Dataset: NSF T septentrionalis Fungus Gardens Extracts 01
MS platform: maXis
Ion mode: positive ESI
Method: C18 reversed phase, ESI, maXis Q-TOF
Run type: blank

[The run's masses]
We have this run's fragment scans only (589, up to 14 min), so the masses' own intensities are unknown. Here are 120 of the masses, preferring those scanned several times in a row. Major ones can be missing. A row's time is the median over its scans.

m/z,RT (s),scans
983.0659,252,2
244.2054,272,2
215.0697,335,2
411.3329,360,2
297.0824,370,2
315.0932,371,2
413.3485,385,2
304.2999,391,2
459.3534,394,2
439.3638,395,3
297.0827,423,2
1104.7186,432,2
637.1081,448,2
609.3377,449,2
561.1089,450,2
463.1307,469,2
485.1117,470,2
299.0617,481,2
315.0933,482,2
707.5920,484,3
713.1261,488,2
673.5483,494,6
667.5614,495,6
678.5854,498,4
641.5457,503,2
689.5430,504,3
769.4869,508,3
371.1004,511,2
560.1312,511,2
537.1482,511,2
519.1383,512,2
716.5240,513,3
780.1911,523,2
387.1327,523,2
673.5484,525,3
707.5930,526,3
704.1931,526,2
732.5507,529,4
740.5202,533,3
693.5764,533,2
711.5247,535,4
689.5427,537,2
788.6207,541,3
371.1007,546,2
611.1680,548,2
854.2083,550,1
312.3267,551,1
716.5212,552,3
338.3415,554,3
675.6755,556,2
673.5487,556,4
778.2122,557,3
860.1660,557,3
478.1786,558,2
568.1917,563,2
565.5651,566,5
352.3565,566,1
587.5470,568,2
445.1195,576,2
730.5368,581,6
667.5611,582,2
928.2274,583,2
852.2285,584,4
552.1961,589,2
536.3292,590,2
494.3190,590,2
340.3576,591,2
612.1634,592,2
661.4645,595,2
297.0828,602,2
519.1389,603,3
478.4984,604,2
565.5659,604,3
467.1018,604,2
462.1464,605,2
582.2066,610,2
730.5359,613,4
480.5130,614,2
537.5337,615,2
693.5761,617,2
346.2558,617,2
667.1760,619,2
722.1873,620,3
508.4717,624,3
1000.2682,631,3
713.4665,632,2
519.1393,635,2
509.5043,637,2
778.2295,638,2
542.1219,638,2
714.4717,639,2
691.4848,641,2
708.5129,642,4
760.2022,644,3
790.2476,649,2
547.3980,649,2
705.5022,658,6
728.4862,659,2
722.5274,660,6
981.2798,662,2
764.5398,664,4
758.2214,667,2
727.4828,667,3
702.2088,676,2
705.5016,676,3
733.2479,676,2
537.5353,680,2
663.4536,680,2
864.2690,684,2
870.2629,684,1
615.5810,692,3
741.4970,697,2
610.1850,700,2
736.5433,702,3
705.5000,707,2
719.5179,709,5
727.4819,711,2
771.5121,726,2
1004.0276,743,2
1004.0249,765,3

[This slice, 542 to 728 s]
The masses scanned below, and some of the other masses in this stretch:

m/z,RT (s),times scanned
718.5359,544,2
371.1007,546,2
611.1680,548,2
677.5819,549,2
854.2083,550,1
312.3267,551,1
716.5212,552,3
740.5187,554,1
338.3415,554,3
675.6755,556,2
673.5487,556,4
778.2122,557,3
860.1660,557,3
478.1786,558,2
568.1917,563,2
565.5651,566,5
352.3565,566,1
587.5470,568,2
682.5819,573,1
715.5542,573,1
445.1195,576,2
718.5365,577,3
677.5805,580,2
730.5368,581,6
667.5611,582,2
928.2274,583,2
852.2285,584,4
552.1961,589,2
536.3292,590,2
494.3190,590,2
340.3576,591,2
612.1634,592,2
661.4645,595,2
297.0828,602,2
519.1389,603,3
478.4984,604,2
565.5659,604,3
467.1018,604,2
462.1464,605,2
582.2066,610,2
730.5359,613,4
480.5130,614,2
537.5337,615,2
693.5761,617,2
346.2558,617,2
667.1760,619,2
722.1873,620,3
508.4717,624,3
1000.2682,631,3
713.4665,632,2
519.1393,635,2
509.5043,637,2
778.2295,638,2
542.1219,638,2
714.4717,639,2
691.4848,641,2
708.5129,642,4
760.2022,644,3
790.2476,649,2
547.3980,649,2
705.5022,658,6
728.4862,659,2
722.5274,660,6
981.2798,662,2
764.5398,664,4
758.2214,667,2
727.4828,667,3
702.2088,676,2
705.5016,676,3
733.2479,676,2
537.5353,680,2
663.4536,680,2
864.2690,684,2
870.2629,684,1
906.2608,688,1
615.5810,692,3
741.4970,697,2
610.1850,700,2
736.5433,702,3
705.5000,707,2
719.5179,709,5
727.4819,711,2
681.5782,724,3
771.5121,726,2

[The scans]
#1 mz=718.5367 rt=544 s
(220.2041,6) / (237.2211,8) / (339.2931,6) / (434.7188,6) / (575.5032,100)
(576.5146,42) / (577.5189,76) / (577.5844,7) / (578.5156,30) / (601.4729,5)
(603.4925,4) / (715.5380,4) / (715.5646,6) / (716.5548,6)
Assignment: Lipid: PE 34:1 (C39H76NO8P, [M+H]+). Only the total of carbons and double bonds is known.
Assigned peaks: 237.2211 C16H29O+; 575.5032 C37H67O4+; 577.5189 C37H69O4+ (C2H8NO4P lost); 578.5156 C36H68NO4+ (C3H9O4P lost); 601.4729 C38H66O3P+

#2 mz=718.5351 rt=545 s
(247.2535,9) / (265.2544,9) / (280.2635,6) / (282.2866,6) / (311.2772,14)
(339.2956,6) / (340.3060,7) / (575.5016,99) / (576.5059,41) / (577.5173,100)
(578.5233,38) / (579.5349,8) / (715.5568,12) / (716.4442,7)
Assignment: Lipid: PE 34:1 (C39H76NO8P, [M+H]+).
Assigned peaks: 280.2635 C18H34NO+; 575.5016 C37H67O4+; 577.5173 C37H69O4+ (C2H8NO4P lost); 579.5349 C37H71O4+ (C2H6NO4P lost)

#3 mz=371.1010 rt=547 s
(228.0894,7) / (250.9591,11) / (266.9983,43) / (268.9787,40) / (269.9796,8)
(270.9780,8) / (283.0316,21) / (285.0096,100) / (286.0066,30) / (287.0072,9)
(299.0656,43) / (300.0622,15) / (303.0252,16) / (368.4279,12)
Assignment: Reads as siloxane background ion. (p = 0.95)

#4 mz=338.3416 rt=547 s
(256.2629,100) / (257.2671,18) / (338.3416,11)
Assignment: Likely N-cyclohexylhexadecanamide, CCCCCCCCCCCCCCCC(=O)NC1CCCCC1 or a close isomer (C22H43NO, [M+H]+). (p = 0.75).
Assigned peaks: 256.2629 C16H34NO+ (C6H10 lost); 338.3416 C22H44NO+ (precursor)

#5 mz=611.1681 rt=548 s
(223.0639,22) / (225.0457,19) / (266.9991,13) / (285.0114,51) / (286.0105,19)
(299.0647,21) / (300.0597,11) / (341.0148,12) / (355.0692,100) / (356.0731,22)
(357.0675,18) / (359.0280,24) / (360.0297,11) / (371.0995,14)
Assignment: Reads as siloxane background ion. (p = 0.95)

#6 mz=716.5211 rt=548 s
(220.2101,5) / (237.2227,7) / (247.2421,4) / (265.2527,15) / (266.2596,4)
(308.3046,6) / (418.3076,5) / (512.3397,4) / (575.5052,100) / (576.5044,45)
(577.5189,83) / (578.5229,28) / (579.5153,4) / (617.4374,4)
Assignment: PE 34:2, C39H74NO8P, [M+H]+; phosphatidylethanolamine by its class-specific fragments.
Assigned peaks: 247.2421 C18H31+; 265.2527 C18H33O+; 418.3076 C22H45NO4P+; 575.5052 C37H67O4+ (C2H8NO4P lost); 577.5189 C37H69O4+ (C2H6NO4P lost)

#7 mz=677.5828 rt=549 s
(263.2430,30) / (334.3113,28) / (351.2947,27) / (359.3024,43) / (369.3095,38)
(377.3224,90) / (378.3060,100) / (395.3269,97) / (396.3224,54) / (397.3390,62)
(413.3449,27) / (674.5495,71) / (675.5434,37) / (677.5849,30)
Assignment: The ion is C41H77N2O5+. A better scan would help confirm this.

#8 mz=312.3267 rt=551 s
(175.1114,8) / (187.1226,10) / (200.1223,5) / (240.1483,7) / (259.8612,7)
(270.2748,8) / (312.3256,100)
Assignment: Best ion formula, uncertain: C20H42NO+. A better scan would help confirm this.

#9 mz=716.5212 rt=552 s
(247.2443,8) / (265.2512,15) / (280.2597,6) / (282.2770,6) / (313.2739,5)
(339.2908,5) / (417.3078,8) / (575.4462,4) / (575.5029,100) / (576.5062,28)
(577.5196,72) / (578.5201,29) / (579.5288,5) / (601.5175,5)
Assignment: Lipid: PE 34:2 (C39H74NO8P, [M+H]+). Only the total of carbons and double bonds is known.
Assigned peaks: 265.2512 C18H33O+; 313.2739 C19H37O3+; 575.5029 C37H67O4+ (C2H8NO4P lost); 577.5196 C37H69O4+ (C2H6NO4P lost)

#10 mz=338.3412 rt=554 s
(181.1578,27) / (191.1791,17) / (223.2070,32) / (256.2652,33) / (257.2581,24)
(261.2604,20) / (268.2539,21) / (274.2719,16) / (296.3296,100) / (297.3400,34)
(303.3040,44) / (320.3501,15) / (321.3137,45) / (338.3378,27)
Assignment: A weak lead: FA 22:1 amide, C22H43NO, [M+H]+.

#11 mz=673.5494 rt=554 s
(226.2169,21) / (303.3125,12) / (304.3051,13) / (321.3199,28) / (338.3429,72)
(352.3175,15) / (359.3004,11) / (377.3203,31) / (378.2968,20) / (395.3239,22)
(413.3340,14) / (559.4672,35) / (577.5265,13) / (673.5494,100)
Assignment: Ion C39H74N2NaO5+, likely [M+Na]+ of C39H74N2O5; structure open. Another ion of the same compound would help confirm this. (p = 0.81).
Assigned peaks: 226.2169 C14H28NO+; 338.3429 C22H44NO+; 352.3175 C20H43NNaO2+; 378.2968 C21H41NNaO3+; 395.3239 C21H44N2NaO3+; 413.3340 C21H46N2NaO4+; 559.4672 C34H64NaO4+ (C5H10N2O lost); 577.5265 C34H70N2NaO3+ (C5H4O2 lost); 673.5494 C39H74N2NaO5+ (precursor)

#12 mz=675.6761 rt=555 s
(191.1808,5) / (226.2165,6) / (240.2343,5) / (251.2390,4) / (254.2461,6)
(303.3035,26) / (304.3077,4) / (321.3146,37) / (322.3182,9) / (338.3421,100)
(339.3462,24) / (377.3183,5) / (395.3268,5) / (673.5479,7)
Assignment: Elutes with scan 4, and the two masses fit one molecule, C22H43NO, as [M+H]+ there and [2M+H]+ here. A weak lead: FA 22:1 amide, C22H43NO, [2M+H]+. Another ion of the same compound would help confirm this. (p = 0.51).
Assigned peaks: 226.2165 C14H28NO+; 303.3035 C22H39+; 321.3146 C22H41O+; 338.3421 C22H44NO+

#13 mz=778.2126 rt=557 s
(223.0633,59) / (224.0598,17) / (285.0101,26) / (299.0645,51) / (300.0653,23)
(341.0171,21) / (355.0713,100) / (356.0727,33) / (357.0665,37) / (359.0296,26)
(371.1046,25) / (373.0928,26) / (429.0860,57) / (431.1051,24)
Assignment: Reads as siloxane background ion. (p = 0.95)

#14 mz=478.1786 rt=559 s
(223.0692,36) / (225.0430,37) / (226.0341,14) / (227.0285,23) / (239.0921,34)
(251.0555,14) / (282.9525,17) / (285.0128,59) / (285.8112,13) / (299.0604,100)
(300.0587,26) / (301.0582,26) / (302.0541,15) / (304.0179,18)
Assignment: Reads as siloxane background ion. A better scan would help confirm this. (p = 0.93)

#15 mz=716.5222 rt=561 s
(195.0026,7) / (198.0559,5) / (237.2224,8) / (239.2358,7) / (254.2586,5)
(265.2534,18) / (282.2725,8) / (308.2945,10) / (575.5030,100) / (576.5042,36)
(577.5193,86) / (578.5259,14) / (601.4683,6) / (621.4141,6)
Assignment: Level 3: PE 34:2 | C39H74NO8P | [M+H]+.
Assigned peaks: 239.2358 C16H31O+; 265.2534 C18H33O+; 308.2945 C20H38NO+; 575.5030 C37H67O4+ (C2H8NO4P lost); 577.5193 C37H69O4+ (C2H6NO4P lost)

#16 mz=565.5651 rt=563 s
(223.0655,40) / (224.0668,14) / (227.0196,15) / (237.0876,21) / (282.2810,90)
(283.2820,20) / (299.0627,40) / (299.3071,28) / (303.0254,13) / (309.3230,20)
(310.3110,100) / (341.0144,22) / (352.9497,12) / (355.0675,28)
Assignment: The ion is C36H73N2O2+. A better scan would help confirm this.

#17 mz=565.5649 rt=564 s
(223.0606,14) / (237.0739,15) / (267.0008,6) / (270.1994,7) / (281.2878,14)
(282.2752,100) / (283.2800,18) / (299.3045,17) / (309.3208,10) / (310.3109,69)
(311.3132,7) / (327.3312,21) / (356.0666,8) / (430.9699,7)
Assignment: Best ion formula, uncertain: C36H73N2O2+. Much of the strong signal is not assigned to this ion.

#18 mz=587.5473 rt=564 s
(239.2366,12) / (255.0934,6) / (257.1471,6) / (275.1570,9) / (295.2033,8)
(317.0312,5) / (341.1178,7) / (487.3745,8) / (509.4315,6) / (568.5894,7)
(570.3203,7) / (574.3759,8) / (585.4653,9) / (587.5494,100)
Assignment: Best ion formula, uncertain: C36H72N2NaO2+. Another ion of the same compound would help confirm this.

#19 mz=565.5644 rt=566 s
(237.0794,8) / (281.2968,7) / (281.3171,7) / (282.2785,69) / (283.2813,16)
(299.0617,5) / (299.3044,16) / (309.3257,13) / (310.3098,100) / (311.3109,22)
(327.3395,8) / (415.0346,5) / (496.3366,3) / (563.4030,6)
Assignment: Likely N-[2-(hexadecanoylamino)ethyl]octadecanamide, CCCCCCCCCCCCCCCCCC(=O)NCCNC(=O)CCCCCCCCCCCCCCC or a close isomer (C36H72N2O2, [M+H]+). (p = 0.74). Class: Fatty Acyls. A better scan would help confirm this.
Assigned peaks: 282.2785 C18H36NO+; 299.3044 C18H39N2O+; 309.3257 C20H41N2+; 310.3098 C20H40NO+

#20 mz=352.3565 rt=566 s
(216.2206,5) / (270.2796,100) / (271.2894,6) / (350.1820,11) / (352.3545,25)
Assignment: The ion is C23H46NO+. (p = 0.98).
Assigned peaks: 270.2796 C17H36NO+ (C6H10 lost); 352.3545 C23H46NO+ (precursor)
Chance of each structure for C23H45NO [M+H]+: N-cyclohexylheptadecanamide, CCCCCCCCCCCCCCCCC(=O)NC1CCCCC1 (0.28); other (0.72)

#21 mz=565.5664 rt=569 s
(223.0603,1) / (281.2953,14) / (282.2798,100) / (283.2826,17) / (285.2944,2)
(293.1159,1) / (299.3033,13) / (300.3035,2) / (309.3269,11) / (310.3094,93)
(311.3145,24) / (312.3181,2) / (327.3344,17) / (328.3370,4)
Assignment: Likely N-[2-(hexadecanoylamino)ethyl]octadecanamide, CCCCCCCCCCCCCCCCCC(=O)NCCNC(=O)CCCCCCCCCCCCCCC or a close isomer (C36H72N2O2, [M+H]+). (p = 0.73).
Assigned peaks: 281.2953 C18H37N2+; 282.2798 C18H36NO+; 309.3269 C20H41N2+; 310.3094 C20H40NO+

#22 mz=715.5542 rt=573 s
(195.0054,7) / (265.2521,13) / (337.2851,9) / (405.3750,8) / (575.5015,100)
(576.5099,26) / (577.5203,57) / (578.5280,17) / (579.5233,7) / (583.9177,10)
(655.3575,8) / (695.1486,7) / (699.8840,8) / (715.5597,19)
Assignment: Best ion formula, uncertain: C40H76NO9+. What was isolated is the M+1 isotope of that ion. (p = 0.54)

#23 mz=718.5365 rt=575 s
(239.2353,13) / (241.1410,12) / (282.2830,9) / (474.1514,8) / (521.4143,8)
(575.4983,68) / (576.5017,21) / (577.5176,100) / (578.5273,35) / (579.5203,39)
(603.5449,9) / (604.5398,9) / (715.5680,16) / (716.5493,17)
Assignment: [M+H]+ of PE 34:1, C39H76NO8P (rule-based lipid annotation).
Assigned peaks: 577.5176 C37H69O4+ (C2H8NO4P lost); 578.5273 C33H73NO4P+ (C6H4O4 lost); 603.5449 C36H76O4P+ (C3HNO4 lost); 604.5398 C35H75NO4P+ (C4H2O4 lost)

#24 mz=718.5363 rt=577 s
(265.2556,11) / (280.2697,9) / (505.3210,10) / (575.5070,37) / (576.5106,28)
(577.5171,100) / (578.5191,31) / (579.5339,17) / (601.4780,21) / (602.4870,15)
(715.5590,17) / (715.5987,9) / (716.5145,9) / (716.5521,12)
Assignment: Lipid: PE 34:1 (C39H76NO8P, [M+H]+).
Assigned peaks: 576.5106 C33H71NO4P+ (C6H6O4 lost); 577.5171 C37H69O4+ (C2H8NO4P lost); 579.5339 C37H71O4+ (C2H6NO4P lost); 602.4870 C38H66O5+•

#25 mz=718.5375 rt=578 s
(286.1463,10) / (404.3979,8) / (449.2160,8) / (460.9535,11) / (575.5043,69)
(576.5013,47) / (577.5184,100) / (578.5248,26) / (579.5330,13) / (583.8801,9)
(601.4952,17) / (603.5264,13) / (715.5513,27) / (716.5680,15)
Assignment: [M+H]+ of PE 34:1, C39H76NO8P (rule-based lipid annotation). Only the total of carbons and double bonds is known.
Assigned peaks: 575.5043 C37H67O4+; 577.5184 C37H69O4+ (C2H8NO4P lost); 578.5248 C33H73NO4P+ (C6H4O4 lost); 579.5330 C37H71O4+ (C2H6NO4P lost); 601.4952 C35H70O5P+ (C4H7NO3 lost)

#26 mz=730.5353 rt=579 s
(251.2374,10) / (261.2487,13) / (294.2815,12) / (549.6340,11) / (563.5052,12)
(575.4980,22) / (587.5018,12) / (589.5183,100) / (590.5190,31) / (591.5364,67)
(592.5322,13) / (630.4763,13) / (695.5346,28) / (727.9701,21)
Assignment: phosphatidylethanolamine; PE 35:2; C40H76NO8P; [M+H]+.
Assigned peaks: 251.2374 C17H31O+; 587.5018 C38H67O4+; 589.5183 C38H69O4+ (C2H8NO4P lost); 591.5364 C38H71O4+ (C2H6NO4P lost); 592.5322 C37H70NO4+ (C3H7O4P lost); 630.4763 C39H67O4P+•

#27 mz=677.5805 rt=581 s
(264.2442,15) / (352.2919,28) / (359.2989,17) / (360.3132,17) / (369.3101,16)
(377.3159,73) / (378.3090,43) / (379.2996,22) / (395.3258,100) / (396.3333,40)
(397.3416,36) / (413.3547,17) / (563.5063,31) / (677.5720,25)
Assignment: Ion C41H77N2O5+, likely [M+H]+ of C41H76N2O5; structure open. A better scan would help confirm this. (p = 0.75).
Assigned peaks: 360.3132 C23H40N2O+•; 369.3101 C21H41N2O3+; 377.3159 C23H41N2O2+; 395.3258 C23H43N2O3+; 397.3416 C23H45N2O3+; 563.5063 C39H65NO+•
Chance of each structure for C41H76N2O5 [M+H]+: CCCCCC=CCC=CCCCCCCCCCC(=O)OC(CCCCCCCC)CCCCCCC(=O)NC(CCCN)C(=O)O (0.19); other (0.81)

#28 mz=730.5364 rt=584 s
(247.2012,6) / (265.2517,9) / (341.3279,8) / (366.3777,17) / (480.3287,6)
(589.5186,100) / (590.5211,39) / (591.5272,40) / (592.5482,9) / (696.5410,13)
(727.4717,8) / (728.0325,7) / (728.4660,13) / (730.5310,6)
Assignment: Level 3: PE 35:2 | C40H76NO8P | [M+H]+.
Assigned peaks: 265.2517 C18H33O+; 589.5186 C38H69O4+ (C2H8NO4P lost); 730.5310 C40H77NO8P+ (precursor)

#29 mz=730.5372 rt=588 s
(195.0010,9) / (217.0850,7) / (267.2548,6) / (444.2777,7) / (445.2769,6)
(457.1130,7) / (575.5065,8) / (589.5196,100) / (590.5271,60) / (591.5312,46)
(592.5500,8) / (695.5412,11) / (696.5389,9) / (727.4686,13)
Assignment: [M+H]+ of PE 35:2, C40H76NO8P (rule-based lipid annotation). Sum composition; the individual chains are not resolved.
Assigned peaks: 217.0850 C13H13O3+; 589.5196 C38H69O4+ (C2H8NO4P lost); 590.5271 C34H73NO4P+ (C6H4O4 lost)

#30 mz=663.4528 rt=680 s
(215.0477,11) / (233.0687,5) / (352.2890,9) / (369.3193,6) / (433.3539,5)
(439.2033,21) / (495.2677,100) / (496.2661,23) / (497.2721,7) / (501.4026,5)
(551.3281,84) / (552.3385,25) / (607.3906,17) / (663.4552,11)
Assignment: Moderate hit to Tris(2,4-di-tert-butylphenyl)phosphate, CC(C)(C)c1ccc(OP(=O)(Oc2ccc(C(C)(C)C)cc2C(C)(C)C)Oc2ccc(C(C)(C)C)cc2C(C)(C)C)c(C(C)(C)C)c1; C42H63O4P as [M+H]+. The formula is firmer than the structure.
Assigned peaks: 439.2033 C26H32O4P+; 495.2677 C30H40O4P+ (C12H24 lost); 551.3281 C34H48O4P+ (C8H16 lost); 607.3906 C38H56O4P+ (C4H8 lost); 663.4552 C42H64O4P+ (precursor)

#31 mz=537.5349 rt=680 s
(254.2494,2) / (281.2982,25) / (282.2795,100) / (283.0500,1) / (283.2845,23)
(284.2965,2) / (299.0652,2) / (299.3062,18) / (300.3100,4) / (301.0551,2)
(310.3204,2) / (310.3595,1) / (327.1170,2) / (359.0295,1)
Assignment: Tentatively N-[2-(hexadecanoylamino)ethyl]hexadecanamide, CCCCCCCCCCCCCCCC(=O)NCCNC(=O)CCCCCCCCCCCCCCC or a related isomer (C34H68N2O2, [M+H]+). A better scan would help confirm this. (p = 0.70).
Assigned peaks: 282.2795 C18H36NO+; 299.3062 C18H39N2O+

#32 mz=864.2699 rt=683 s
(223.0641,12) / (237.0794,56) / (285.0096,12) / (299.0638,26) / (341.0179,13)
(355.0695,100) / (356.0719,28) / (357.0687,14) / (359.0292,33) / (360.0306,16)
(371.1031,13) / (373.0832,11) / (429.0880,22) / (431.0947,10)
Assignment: Reads as siloxane background ion. (p = 0.95)

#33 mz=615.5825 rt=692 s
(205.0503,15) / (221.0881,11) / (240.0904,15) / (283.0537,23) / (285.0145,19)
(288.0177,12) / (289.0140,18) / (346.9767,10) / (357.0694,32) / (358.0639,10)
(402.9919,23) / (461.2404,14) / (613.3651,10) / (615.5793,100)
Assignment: Best ion formula, uncertain: C38H76N2NaO2+. Another ion of the same compound would help confirm this.

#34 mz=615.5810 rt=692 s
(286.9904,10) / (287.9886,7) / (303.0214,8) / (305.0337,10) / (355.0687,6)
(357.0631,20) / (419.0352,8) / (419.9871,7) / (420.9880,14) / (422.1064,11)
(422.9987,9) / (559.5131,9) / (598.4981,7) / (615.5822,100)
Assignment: Best ion formula, uncertain: C38H76N2NaO2+. Another ion of the same compound would help confirm this.

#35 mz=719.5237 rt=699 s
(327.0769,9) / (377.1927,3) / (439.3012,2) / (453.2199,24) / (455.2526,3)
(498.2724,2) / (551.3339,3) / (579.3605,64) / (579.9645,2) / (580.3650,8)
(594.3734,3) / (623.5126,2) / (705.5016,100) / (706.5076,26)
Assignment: Best ion formula, uncertain: C39H76O9P+. A better scan would help confirm this.

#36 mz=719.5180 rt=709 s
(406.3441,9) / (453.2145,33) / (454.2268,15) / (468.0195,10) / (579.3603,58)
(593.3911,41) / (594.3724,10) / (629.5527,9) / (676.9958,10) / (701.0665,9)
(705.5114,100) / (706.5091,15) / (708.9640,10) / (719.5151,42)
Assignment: Best ion formula, uncertain: C39H76O9P+. A better scan would help confirm this.

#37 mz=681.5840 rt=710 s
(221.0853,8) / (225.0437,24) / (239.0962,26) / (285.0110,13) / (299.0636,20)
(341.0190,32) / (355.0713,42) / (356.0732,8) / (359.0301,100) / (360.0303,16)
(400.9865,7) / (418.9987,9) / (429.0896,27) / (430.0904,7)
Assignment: Reads as siloxane background ion. (p = 0.95)

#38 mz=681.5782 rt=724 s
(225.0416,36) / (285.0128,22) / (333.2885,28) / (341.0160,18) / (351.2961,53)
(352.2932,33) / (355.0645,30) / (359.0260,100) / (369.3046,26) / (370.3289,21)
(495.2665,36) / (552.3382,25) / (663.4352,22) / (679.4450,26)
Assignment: Best ion formula, uncertain: C40H77N2O6+. A better scan would help confirm this. Much of the strong signal is not assigned to this ion.

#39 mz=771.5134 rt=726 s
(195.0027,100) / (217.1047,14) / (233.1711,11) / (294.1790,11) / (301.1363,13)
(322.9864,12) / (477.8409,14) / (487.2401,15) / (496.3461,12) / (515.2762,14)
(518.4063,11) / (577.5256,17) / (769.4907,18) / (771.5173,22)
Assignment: Ion C40H77NaO10P+, likely [M+Na]+ of C40H77O10P; structure open. (p = 0.75).
Assigned peaks: 195.0027 C3H9NaO6P+; 217.1047 C8H18NaO5+; 515.2762 C24H45NaO8P+; 771.5173 C40H77NaO10P+ (precursor)

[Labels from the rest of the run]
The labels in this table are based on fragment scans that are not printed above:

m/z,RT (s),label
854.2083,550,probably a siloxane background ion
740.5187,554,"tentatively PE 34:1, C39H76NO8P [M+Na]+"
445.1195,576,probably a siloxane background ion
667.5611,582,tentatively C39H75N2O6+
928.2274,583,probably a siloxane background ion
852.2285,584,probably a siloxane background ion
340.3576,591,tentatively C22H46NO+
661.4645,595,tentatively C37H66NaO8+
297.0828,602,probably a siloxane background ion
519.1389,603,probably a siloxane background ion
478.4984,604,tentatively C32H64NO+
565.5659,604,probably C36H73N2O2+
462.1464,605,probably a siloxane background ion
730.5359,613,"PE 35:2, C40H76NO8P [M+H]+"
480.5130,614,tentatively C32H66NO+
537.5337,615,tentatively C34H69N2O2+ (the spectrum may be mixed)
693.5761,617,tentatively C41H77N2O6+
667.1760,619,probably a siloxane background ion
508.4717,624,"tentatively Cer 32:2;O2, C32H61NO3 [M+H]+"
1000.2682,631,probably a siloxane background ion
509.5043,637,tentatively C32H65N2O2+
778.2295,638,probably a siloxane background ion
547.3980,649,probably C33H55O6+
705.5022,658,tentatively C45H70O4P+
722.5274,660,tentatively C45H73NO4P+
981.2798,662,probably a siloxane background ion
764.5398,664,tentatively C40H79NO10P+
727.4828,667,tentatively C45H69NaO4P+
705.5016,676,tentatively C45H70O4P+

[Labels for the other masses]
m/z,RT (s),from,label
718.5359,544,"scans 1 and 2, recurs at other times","PE 34:1, C39H76NO8P [M+H]+ (perhaps background, or a peak's tail)"
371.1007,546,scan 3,probably a siloxane background ion
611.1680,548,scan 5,probably a siloxane background ion
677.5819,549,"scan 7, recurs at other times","probably C41H77N2O5+ (perhaps background, or a peak's tail)"
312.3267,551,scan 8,tentatively C20H42NO+
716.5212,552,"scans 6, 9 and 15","PE 34:2, C39H74NO8P [M+H]+"
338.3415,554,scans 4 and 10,"likely N-cyclohexylhexadecanamide or an isomer, C22H43NO [M+H]+, usually a lab contaminant"
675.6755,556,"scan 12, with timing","probably [2M+H]+ of the molecule that gives 338.3415 (likely N-cyclohexylhexadecanamide or an isomer), usually a lab contaminant"
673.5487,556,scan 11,probably C39H74N2O5 [M+Na]+
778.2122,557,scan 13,probably a siloxane background ion
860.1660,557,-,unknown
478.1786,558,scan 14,probably a siloxane background ion
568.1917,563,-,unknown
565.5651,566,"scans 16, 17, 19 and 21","likely N-[2-(hexadecanoylamino)ethyl]octadecanamide or an isomer, C36H72N2O2 [M+H]+, usually a lab contaminant"
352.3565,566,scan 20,C23H46NO+
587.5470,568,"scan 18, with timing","probably [M+Na]+ of the molecule that gives 565.5651 (likely N-[2-(hexadecanoylamino)ethyl]octadecanamide or an isomer), usually a lab contaminant"
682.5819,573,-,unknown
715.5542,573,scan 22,perhaps an isotope peak of C40H76NO9+
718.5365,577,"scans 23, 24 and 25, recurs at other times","PE 34:1, C39H76NO8P [M+H]+ (perhaps background, or a peak's tail)"
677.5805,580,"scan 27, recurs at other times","probably C41H76N2O5 [M+H]+ (perhaps background, or a peak's tail)"
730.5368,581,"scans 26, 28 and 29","PE 35:2, C40H76NO8P [M+H]+"
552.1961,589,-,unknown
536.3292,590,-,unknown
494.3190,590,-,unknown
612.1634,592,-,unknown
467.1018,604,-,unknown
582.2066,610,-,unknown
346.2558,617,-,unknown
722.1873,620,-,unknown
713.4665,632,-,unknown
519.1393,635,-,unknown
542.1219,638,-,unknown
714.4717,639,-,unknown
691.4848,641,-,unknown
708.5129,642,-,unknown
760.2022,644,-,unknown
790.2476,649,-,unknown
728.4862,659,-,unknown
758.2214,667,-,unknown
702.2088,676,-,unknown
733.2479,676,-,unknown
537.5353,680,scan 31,"tentatively N-[2-(hexadecanoylamino)ethyl]hexadecanamide or an isomer, C34H68N2O2 [M+H]+, usually a lab contaminant"
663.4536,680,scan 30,"tentatively Tris(2,4-di-tert-butylphenyl)phosphate or an isomer, C42H63O4P [M+H]+, usually a lab contaminant"
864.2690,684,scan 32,probably a siloxane background ion
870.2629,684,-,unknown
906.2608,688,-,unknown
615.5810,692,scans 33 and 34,tentatively C38H76N2NaO2+
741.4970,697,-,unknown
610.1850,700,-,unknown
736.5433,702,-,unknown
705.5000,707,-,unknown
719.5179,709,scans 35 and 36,tentatively C39H76O9P+
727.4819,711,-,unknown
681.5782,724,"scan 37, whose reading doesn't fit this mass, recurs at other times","unknown (perhaps background, or a peak's tail)"
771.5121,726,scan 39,probably C40H77O10P [M+Na]+

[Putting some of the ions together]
- At 554 s, 2 masses probably come from one molecule, likely N-cyclohexylhexadecanamide or an isomer (C22H43NO), usually a lab contaminant: 338.3415 [M+H]+ and 675.6755 [2M+H]+.
- At 566 s, 2 masses probably come from one molecule, likely N-[2-(hexadecanoylamino)ethyl]octadecanamide or an isomer (C36H72N2O2), usually a lab contaminant: 565.5651 [M+H]+ and 587.5470 [M+Na]+.